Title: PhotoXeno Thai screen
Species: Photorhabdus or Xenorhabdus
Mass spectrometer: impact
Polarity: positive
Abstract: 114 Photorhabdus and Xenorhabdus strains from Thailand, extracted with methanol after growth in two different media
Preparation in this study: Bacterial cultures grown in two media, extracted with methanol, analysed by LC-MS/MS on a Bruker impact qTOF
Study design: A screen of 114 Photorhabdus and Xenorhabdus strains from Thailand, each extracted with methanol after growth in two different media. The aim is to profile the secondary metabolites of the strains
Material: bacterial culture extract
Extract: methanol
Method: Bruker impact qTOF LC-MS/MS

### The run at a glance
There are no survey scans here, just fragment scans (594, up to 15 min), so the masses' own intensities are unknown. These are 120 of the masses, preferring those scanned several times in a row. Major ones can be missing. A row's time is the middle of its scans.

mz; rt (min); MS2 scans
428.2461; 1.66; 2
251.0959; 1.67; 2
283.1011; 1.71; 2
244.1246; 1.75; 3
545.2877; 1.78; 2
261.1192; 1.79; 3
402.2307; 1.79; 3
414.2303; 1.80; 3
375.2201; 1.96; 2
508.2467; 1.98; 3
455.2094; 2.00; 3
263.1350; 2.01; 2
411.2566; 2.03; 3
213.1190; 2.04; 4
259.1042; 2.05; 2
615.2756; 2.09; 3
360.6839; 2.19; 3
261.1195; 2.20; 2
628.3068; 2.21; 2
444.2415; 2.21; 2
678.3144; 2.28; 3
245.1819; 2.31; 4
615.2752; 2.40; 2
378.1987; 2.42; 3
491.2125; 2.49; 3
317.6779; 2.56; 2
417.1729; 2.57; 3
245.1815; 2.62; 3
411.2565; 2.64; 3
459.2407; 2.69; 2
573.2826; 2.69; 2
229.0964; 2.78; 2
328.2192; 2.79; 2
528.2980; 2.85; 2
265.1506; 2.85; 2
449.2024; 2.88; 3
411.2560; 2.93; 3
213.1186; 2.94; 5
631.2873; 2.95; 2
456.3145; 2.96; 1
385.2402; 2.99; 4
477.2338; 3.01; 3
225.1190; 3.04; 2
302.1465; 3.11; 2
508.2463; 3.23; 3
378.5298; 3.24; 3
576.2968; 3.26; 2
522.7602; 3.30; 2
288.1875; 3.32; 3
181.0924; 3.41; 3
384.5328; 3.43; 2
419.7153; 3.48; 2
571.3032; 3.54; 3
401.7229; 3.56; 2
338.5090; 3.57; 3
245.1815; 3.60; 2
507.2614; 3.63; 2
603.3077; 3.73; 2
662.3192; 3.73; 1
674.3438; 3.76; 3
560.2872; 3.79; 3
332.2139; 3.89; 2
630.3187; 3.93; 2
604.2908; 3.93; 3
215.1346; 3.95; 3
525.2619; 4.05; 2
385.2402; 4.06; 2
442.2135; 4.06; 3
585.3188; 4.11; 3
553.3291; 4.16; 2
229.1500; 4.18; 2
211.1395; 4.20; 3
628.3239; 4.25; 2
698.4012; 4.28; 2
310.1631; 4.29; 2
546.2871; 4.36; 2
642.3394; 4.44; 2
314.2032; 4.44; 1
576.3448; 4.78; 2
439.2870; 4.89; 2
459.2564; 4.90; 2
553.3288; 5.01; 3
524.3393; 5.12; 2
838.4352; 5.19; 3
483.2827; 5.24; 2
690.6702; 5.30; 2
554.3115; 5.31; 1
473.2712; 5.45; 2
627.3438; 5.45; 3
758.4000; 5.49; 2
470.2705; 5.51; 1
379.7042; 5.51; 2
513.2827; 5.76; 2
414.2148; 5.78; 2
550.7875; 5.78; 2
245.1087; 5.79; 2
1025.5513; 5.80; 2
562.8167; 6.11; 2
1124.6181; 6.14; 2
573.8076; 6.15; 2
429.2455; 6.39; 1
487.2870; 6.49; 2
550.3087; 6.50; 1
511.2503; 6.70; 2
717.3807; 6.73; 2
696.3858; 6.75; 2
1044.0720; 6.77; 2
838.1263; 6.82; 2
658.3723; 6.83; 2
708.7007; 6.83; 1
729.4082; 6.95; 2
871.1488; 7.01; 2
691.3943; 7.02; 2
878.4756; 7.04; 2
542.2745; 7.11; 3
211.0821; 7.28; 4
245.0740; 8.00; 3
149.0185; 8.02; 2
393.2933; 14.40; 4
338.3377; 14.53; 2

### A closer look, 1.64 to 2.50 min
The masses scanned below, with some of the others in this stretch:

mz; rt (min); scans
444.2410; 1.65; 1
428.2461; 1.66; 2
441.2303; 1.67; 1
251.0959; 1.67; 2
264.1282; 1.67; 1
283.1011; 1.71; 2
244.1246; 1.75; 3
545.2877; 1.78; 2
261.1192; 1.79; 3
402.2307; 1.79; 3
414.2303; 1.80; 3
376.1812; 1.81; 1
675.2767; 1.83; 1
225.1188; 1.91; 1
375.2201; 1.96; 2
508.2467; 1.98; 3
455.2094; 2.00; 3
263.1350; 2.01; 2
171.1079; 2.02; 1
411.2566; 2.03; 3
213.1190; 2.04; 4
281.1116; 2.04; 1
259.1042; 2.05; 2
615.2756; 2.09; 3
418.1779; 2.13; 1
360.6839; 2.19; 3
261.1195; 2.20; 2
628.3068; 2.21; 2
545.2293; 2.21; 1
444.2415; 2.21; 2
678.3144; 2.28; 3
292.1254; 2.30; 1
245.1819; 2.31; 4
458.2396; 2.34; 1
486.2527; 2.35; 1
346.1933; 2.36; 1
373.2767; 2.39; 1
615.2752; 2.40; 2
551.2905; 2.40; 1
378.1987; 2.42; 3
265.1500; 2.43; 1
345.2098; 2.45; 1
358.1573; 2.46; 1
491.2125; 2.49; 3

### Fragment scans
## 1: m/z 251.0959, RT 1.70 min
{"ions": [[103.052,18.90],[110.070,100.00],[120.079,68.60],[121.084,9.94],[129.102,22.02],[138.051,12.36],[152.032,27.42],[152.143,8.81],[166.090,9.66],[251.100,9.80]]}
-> No formula scored well. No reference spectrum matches.

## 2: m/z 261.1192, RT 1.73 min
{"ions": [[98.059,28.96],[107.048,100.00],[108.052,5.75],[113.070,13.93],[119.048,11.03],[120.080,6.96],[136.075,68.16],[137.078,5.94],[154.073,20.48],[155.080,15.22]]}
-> [M+H]+ of C14H16N2O3; probably cyclo(tyrosyl-prolyl), O=C1NC(Cc2ccc(O)cc2)C(=O)N2CCCC12 or a near isomer. Estimated probability 0.86. Likely class: Carboxylic acids and derivatives.
Peak formulas, by exact mass:
- 98.059 C5H8NO+
- 107.048 C7H7O+
- 113.070 C5H9N2O+
- 119.048 C8H7O+
- 136.075 C8H10NO+
- 155.080 C7H11N2O2+

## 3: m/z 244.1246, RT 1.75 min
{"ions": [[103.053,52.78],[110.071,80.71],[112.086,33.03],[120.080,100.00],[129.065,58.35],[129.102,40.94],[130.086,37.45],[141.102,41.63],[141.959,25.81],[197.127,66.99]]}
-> No formula scored well. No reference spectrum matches.

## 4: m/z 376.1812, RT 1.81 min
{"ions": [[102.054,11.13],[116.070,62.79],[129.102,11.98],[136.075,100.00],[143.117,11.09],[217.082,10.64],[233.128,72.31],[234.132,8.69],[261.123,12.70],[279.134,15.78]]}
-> Tentatively Pro-Tyr-Pro, O=C(NC(Cc1ccc(O)cc1)C(=O)N1CCCC1C(=O)O)C1CCCN1 or a related isomer (C19H25N3O5, [M+H]+). Estimated probability 0.52.
Candidates for C19H25N3O5 [M+H]+, with the chance of each:
- 0.36 Pro-Tyr-Pro, O=C(NC(Cc1ccc(O)cc1)C(=O)N1CCCC1C(=O)O)C1CCCN1
- 0.08 Tyr-Pro-Pro, NC(Cc1ccc(O)cc1)C(=O)N1CCCC1C(=O)N1CCCC1C(=O)O
- 0.56 not listed
Peak formulas, by exact mass:
- 102.054 C4H8NO2+
- 116.070 C5H10NO2+
- 136.075 C8H10NO+
- 143.117 C7H15N2O+
- 233.128 C13H17N2O2+
- 261.123 C14H17N2O3+
- 279.134 C14H19N2O4+ (loss of C5H7NO)

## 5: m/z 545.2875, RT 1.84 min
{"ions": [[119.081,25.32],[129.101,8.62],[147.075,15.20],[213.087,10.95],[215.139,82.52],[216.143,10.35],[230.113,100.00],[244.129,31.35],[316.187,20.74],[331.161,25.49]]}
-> Likely formula C23H40N6O9 ([M+H]+, ion C23H41N6O9+). Estimated probability 0.74.
Candidates for C23H40N6O9 [M+H]+, with the chance of each:
- 0.11 CC(C)C(NC(=O)C1CCCN1C(=O)C(NC(=O)C(CCC(N)=O)NC(=O)C(N)C(C)O)C(C)O)C(=O)O (in silico)
- 0.89 not listed
Peak formulas, by exact mass:
- 119.081 C4H11N2O2+
- 147.075 C5H11N2O3+
- 230.113 C9H16N3O4+
- 331.161 C13H23N4O6+

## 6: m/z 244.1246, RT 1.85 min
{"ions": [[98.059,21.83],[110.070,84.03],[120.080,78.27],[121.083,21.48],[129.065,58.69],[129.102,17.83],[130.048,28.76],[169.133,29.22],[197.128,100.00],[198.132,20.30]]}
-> No formula scored well. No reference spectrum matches.

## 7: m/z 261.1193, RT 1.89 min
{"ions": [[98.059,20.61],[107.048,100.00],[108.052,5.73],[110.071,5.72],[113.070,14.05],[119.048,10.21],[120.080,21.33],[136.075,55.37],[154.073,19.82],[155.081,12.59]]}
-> [M+H]+ of C14H16N2O3; probably cyclo(tyrosyl-prolyl), O=C1NC(Cc2ccc(O)cc2)C(=O)N2CCCC12 or a near isomer. Estimated probability 0.86. Likely class: Carboxylic acids and derivatives.
Peak formulas, by exact mass:
- 98.059 C5H8NO+
- 107.048 C7H7O+
- 113.070 C5H9N2O+
- 119.048 C8H7O+
- 136.075 C8H10NO+
- 155.081 C7H11N2O2+

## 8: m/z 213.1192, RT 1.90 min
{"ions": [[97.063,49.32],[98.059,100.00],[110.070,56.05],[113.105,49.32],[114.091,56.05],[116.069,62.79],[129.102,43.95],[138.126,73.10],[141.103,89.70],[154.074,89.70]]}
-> Ion formula probably C5H17N4O5+. Possibly formed in the source. Much of the strong signal is not assigned to this ion.

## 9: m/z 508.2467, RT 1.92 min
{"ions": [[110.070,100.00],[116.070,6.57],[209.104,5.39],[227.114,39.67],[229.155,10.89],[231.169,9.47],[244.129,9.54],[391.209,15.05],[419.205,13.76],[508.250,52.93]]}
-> Likely formula C22H33N7O7 ([M+H]+, ion C22H34N7O7+). Estimated probability 0.89. Likely class: Polypeptides.
Candidates for C22H33N7O7 [M+H]+, with the chance of each:
- 0.21 CCC(C)C(NC(=O)CNC(=O)C1CCC(=O)N1)C(=O)NC(Cc1cnc[nH]1)C(=O)NC(C)C(=O)O (in silico)
- 0.79 not listed
Peak formulas, by exact mass:
- 110.070 C5H8N3+
- 116.070 C5H10NO2+
- 231.169 C11H23N2O3+
- 508.250 precursor

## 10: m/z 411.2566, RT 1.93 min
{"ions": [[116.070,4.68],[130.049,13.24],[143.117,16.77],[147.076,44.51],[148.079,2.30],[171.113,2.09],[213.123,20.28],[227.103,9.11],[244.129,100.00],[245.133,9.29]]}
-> Likely formula C20H34N4O5 ([M+H]+, ion C20H35N4O5+). Estimated probability 0.80.
Candidates for C20H34N4O5 [M+H]+, with the chance of each:
- 0.16 CC(C)C(N)C(=O)NC(C(=O)N1CCCC1C(=O)N1CCCC1C(=O)O)C(C)C
- 0.84 not listed
Peak formulas, by exact mass:
- 116.070 C5H10NO2+
- 130.049 C5H8NO3+
- 143.117 C7H15N2O+
- 147.076 C5H11N2O3+
- 213.123 C10H17N2O3+
- 227.103 C10H15N2O4+

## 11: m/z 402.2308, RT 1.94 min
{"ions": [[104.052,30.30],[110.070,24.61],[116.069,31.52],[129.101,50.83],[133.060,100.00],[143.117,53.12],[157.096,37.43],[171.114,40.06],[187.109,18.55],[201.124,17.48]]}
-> Fragments with one fitting formula: 116.069 C5H10NO2+. No formula scored well. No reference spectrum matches.

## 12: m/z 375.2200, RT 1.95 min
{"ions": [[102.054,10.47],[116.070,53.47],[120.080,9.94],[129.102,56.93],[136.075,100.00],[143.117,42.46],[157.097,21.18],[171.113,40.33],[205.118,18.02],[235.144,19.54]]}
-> Ion formula probably C16H31N4O6+. A better scan would help confirm this. Estimated probability 0.70.
Peak formulas, by exact mass:
- 102.054 C4H8NO2+
- 116.070 C5H10NO2+
- 136.075 C8H10NO+
- 143.117 C7H15N2O+
- 157.097 C7H13N2O2+
- 171.113 C8H15N2O2+
- 205.118 C8H17N2O4+
- 235.144 C13H19N2O2+

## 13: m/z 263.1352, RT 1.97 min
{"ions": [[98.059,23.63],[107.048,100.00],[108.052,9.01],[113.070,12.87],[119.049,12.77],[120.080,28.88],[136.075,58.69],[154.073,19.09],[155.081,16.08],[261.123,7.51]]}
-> Candidate ion formulas, none certain: C14H19N2O3+ 0.18. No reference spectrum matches.

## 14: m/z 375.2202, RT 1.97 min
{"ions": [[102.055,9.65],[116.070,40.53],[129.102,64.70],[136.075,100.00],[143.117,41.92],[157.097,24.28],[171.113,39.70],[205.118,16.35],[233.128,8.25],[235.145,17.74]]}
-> Ion formula probably C16H31N4O6+. A better scan would help confirm this. Estimated probability 0.72.
Peak formulas, by exact mass:
- 102.055 C4H8NO2+
- 116.070 C5H10NO2+
- 136.075 C8H10NO+
- 143.117 C7H15N2O+
- 157.097 C7H13N2O2+
- 171.113 C8H15N2O2+
- 205.118 C8H17N2O4+
- 233.128 C13H17N2O2+
- 235.145 C13H19N2O2+

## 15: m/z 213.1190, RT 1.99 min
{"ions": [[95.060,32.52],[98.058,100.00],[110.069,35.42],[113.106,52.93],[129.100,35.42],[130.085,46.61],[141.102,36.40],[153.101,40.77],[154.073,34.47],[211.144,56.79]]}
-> Ion formula probably C5H17N4O5+. Possibly formed in the source. Much of the strong signal is not assigned to this ion.

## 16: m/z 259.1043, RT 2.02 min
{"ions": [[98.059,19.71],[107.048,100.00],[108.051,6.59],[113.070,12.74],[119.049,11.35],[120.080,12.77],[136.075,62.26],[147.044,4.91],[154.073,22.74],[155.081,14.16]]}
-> Candidate ion formulas, none certain: C14H15N2O3+ 0.23. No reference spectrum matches.

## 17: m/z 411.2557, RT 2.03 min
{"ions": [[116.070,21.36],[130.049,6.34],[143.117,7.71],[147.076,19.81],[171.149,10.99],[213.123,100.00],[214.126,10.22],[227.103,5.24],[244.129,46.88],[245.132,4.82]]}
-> [M+H]+ of C20H34N4O5; probably CC(C)C(N)C(=O)NC(C(=O)N1CCCC1C(=O)N1CCCC1C(=O)O)C(C)C or a near isomer. Estimated probability 0.72. Likely class: Polypeptides.
Peak formulas, by exact mass:
- 116.070 C5H10NO2+
- 130.049 C5H8NO3+
- 143.117 C7H15N2O+
- 147.076 C5H11N2O3+
- 171.149 C9H19N2O+
- 213.123 C10H17N2O3+
- 227.103 C10H15N2O4+

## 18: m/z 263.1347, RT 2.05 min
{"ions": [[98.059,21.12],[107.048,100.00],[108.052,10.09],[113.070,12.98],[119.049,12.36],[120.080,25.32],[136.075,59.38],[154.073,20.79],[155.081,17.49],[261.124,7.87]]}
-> Candidate ion formulas, none certain: C14H19N2O3+ 0.10. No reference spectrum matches.

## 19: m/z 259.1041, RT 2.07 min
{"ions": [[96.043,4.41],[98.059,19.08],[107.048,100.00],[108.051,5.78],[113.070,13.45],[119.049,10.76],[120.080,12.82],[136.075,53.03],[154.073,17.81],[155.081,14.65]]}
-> Candidate ion formulas, none certain: C14H15N2O3+ 0.14. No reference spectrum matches.

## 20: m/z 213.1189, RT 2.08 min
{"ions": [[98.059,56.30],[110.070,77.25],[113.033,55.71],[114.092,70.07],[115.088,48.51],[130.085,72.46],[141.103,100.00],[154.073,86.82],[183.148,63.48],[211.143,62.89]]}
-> No formula scored well. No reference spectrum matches.

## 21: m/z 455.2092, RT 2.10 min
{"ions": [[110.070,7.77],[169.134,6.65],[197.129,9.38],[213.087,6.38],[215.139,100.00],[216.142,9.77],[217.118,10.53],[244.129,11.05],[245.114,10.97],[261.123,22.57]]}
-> Likely formula C20H30N4O8 ([M+H]+, ion C20H31N4O8+). Estimated probability 0.85.
Candidates for C20H30N4O8 [M+H]+, with the chance of each:
- 0.13 CC(C)C(NC(=O)C1CCCN1C(=O)C(CCC(=O)O)NC(=O)C1CCC(=O)N1)C(=O)O (in silico)
- 0.87 not listed
Peak formulas, by exact mass:
- 110.070 C5H8N3+
- 169.134 C9H17N2O+
- 197.129 C10H17N2O2+
- 217.118 C9H17N2O4+

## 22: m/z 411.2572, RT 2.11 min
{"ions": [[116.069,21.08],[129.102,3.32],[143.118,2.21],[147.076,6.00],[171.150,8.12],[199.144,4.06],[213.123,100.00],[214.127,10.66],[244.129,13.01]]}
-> [M+H]+ of C20H34N4O5; probably CC(C)C(N)C(=O)NC(C(=O)N1CCCC1C(=O)N1CCCC1C(=O)O)C(C)C or a near isomer. Estimated probability 0.76. Likely class: Polypeptides.
Peak formulas, by exact mass:
- 116.069 C5H10NO2+
- 147.076 C5H11N2O3+
- 171.150 C9H19N2O+
- 199.144 C10H19N2O2+
- 213.123 C10H17N2O3+

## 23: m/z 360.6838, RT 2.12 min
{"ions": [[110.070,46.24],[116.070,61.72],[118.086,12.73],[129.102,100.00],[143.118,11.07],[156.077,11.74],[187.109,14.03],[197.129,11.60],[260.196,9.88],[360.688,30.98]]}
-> Fragments with one fitting formula: 118.086 C5H12NO2+, 116.070 C5H10NO2+. No formula scored well. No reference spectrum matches.

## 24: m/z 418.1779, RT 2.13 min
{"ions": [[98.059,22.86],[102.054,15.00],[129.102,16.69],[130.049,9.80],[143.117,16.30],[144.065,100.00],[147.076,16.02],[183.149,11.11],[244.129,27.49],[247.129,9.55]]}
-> Fragments with one fitting formula: 102.054 C4H8NO2+. Candidate ion formulas, none certain: C21H28N3O4S+ 0.21; C17H28N3O9+ 0.11. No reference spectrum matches.

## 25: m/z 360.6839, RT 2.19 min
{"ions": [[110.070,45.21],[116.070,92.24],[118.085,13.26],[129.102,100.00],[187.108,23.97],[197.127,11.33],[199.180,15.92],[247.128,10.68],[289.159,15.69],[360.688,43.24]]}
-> Fragments with one fitting formula: 118.085 C5H12NO2+, 116.070 C5H10NO2+. No formula scored well. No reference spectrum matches.

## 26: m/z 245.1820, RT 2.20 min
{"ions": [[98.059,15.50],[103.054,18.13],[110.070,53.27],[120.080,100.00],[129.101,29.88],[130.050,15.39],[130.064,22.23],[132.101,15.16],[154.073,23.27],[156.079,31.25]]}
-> No formula scored well. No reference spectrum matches.

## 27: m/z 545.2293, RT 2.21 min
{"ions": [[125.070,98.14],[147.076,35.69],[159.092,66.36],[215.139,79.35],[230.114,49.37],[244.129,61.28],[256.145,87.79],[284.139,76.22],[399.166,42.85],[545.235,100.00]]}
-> No formula scored well. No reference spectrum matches.

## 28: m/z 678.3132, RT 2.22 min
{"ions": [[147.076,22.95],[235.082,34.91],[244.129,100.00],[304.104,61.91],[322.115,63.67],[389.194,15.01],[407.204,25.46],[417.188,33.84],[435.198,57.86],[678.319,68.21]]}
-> Ion formula probably C29H44N9O10+. Estimated probability 0.61.
Peak formulas, by exact mass:
- 147.076 C5H11N2O3+

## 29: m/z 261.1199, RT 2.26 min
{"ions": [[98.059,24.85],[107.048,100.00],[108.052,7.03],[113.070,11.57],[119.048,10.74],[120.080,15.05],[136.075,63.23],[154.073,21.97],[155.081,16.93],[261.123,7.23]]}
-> [M+H]+ of C14H16N2O3; probably cyclo(tyrosyl-prolyl), O=C1NC(Cc2ccc(O)cc2)C(=O)N2CCCC12 or a near isomer. Estimated probability 0.87. Likely class: Carboxylic acids and derivatives.
Peak formulas, by exact mass:
- 98.059 C5H8NO+
- 107.048 C7H7O+
- 113.070 C5H9N2O+
- 119.048 C8H7O+
- 136.075 C8H10NO+
- 155.081 C7H11N2O2+
- 261.123 precursor

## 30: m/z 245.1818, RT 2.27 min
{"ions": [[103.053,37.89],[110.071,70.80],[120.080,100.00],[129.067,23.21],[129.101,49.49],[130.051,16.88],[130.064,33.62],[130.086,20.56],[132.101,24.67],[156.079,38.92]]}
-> Candidate ion formulas, none certain: C12H25N2O3+ 0.17. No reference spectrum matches.

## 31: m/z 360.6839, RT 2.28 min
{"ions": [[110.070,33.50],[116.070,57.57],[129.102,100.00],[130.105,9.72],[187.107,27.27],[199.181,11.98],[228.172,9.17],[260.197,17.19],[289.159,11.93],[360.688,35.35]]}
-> Fragments with one fitting formula: 116.070 C5H10NO2+. No formula scored well. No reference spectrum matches.

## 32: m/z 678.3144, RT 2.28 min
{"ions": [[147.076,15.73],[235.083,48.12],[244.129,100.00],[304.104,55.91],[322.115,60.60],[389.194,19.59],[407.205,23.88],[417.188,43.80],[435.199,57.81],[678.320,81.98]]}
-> Ion formula probably C29H44N9O10+. Estimated probability 0.61.
Peak formulas, by exact mass:
- 147.076 C5H11N2O3+
- 678.320 precursor

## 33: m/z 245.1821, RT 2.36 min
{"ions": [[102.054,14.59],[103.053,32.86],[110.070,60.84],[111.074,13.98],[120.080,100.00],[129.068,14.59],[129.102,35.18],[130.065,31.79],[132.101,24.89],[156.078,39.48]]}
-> Fragments with one fitting formula: 102.054 C4H8NO2+. Candidate ion formulas, none certain: C12H25N2O3+ 0.16. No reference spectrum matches.

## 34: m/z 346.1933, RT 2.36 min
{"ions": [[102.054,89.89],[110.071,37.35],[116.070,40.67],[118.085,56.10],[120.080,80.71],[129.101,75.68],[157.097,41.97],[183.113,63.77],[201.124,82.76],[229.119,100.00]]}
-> Tentatively Glu-Val-Val, CC(C)C(NC(=O)C(NC(=O)C(N)CCC(=O)O)C(C)C)C(=O)O or a related isomer (C15H27N3O6, [M+H]+). Estimated probability 0.50.
Candidates for C15H27N3O6 [M+H]+, with the chance of each:
- 0.37 Glu-Val-Val, CC(C)C(NC(=O)C(NC(=O)C(N)CCC(=O)O)C(C)C)C(=O)O
- 0.63 not listed
Peak formulas, by exact mass:
- 102.054 C4H8NO2+
- 110.071 C5H8N3+
- 116.070 C5H10NO2+
- 118.085 C5H12NO2+
- 157.097 C7H13N2O2+
- 183.113 C9H15N2O2+
- 201.124 C9H17N2O3+
- 229.119 C10H17N2O4+

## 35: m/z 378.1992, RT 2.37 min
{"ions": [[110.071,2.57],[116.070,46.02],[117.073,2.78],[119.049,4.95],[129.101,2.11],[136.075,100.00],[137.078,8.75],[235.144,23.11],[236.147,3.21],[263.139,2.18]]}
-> [M+H]+ of C19H27N3O5; probably Tyr-Val-Pro, CC(C)C(NC(=O)C(N)Cc1ccc(O)cc1)C(=O)N1CCCC1C(=O)O or a near isomer. Estimated probability 0.79. Likely class: Carboxylic acids and derivatives.
Peak formulas, by exact mass:
- 116.070 C5H10NO2+
- 119.049 C8H7O+
- 136.075 C8H10NO+

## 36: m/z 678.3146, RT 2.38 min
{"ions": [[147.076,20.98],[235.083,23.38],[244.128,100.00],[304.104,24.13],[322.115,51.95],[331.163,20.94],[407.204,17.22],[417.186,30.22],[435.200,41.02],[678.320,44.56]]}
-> Ion formula probably C29H44N9O10+. Estimated probability 0.61.
Peak formulas, by exact mass:
- 147.076 C5H11N2O3+
- 678.320 precursor

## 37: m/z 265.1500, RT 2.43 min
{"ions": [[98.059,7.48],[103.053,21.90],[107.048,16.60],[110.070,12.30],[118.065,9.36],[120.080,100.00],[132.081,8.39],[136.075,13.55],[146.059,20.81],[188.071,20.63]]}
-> Candidate ion formulas, none certain: C14H21N2O3+ 0.15. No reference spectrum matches.

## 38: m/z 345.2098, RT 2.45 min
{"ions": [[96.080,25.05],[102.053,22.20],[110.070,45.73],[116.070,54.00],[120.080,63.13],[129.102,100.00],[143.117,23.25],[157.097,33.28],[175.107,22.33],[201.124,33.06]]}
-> Fragments with one fitting formula: 116.070 C5H10NO2+, 102.053 C4H8NO2+. Candidate ion formulas, none certain: C15H29N4O5+ 0.08. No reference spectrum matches.

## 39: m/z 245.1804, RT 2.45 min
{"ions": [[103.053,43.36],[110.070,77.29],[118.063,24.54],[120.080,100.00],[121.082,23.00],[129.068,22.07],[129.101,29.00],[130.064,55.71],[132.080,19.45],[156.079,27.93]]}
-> No formula scored well. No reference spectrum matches.

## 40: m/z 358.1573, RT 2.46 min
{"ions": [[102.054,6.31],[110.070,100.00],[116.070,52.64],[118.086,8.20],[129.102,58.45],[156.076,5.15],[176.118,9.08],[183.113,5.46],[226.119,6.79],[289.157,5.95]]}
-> Fragments with one fitting formula: 118.086 C5H12NO2+, 116.070 C5H10NO2+, 102.054 C4H8NO2+. Candidate ion formulas, none certain: C19H24N3O2S+ 0.16; C15H24N3O7+ 0.13. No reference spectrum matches.

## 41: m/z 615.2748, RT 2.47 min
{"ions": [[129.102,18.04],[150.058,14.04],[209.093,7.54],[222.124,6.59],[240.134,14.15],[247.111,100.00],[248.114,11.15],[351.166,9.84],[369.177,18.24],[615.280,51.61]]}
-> Likely formula C26H42N6O9S ([M+H]+, ion C26H43N6O9S+). Estimated probability 0.94. Likely class: Polypeptides.
Candidates for C26H42N6O9S [M+H]+, with the chance of each:
- 0.21 CSCCC(NC(=O)C1CCCN1C(=O)C(CCC(=O)O)NC(=O)C(CCCCN)NC(=O)C1CCC(=O)N1)C(=O)O (in silico)
- 0.79 not listed
Peak formulas, by exact mass:
- 150.058 C5H12NO2S+
- 615.280 precursor

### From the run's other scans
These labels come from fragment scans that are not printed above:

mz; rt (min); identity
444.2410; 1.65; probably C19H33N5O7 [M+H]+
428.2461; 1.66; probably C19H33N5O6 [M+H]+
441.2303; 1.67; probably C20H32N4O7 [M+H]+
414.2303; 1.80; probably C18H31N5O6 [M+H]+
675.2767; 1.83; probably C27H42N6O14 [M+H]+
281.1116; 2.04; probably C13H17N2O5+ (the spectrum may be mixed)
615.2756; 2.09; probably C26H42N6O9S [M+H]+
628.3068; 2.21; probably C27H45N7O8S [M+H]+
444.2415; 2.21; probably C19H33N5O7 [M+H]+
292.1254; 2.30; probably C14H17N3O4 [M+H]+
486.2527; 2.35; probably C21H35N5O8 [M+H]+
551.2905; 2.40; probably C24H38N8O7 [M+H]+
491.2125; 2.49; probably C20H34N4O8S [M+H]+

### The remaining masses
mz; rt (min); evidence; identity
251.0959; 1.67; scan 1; no label
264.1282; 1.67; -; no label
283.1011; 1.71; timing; probably [M+Na]+ of the molecule that gives 261.1192 (likely cyclo(tyrosyl-prolyl) or an isomer)
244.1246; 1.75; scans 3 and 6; no label
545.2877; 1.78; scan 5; probably C23H40N6O9 [M+H]+
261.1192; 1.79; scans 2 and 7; likely cyclo(tyrosyl-prolyl) or an isomer, C14H16N2O3 [M+H]+
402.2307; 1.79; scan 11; no label
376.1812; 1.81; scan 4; tentatively Pro-Tyr-Pro or an isomer, C19H25N3O5 [M+H]+
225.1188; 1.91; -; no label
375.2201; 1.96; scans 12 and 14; tentatively C16H31N4O6+
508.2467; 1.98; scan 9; probably C22H33N7O7 [M+H]+
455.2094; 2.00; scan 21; probably C20H30N4O8 [M+H]+
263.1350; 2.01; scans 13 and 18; no label
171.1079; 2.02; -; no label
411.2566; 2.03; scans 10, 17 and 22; likely CC(C)C(N)C(=O)NC(C(=O)N1CCCC1C(=O)N1CCCC1C(=O)O)C(C)C or an isomer, C20H34N4O5 [M+H]+
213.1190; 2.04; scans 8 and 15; tentatively C5H17N4O5+ (the spectrum may be mixed)
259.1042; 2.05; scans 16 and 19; no label
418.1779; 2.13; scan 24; no label
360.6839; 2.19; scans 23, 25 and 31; no label
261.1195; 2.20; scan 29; likely cyclo(tyrosyl-prolyl) or an isomer, C14H16N2O3 [M+H]+
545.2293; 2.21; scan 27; no label
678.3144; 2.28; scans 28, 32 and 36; tentatively C29H44N9O10+
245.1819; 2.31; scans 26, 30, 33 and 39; no label
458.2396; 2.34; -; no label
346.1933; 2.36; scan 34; tentatively Glu-Val-Val or an isomer, C15H27N3O6 [M+H]+
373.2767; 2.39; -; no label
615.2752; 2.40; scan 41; probably C26H42N6O9S [M+H]+
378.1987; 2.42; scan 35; likely Tyr-Val-Pro or an isomer, C19H27N3O5 [M+H]+
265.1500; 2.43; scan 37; no label
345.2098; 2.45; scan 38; no label
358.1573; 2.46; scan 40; no label

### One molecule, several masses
- At 1.79 min, 2 masses probably come from one molecule, likely cyclo(tyrosyl-prolyl) or an isomer (C14H16N2O3): 261.1192 [M+H]+ and 283.1011 [M+Na]+.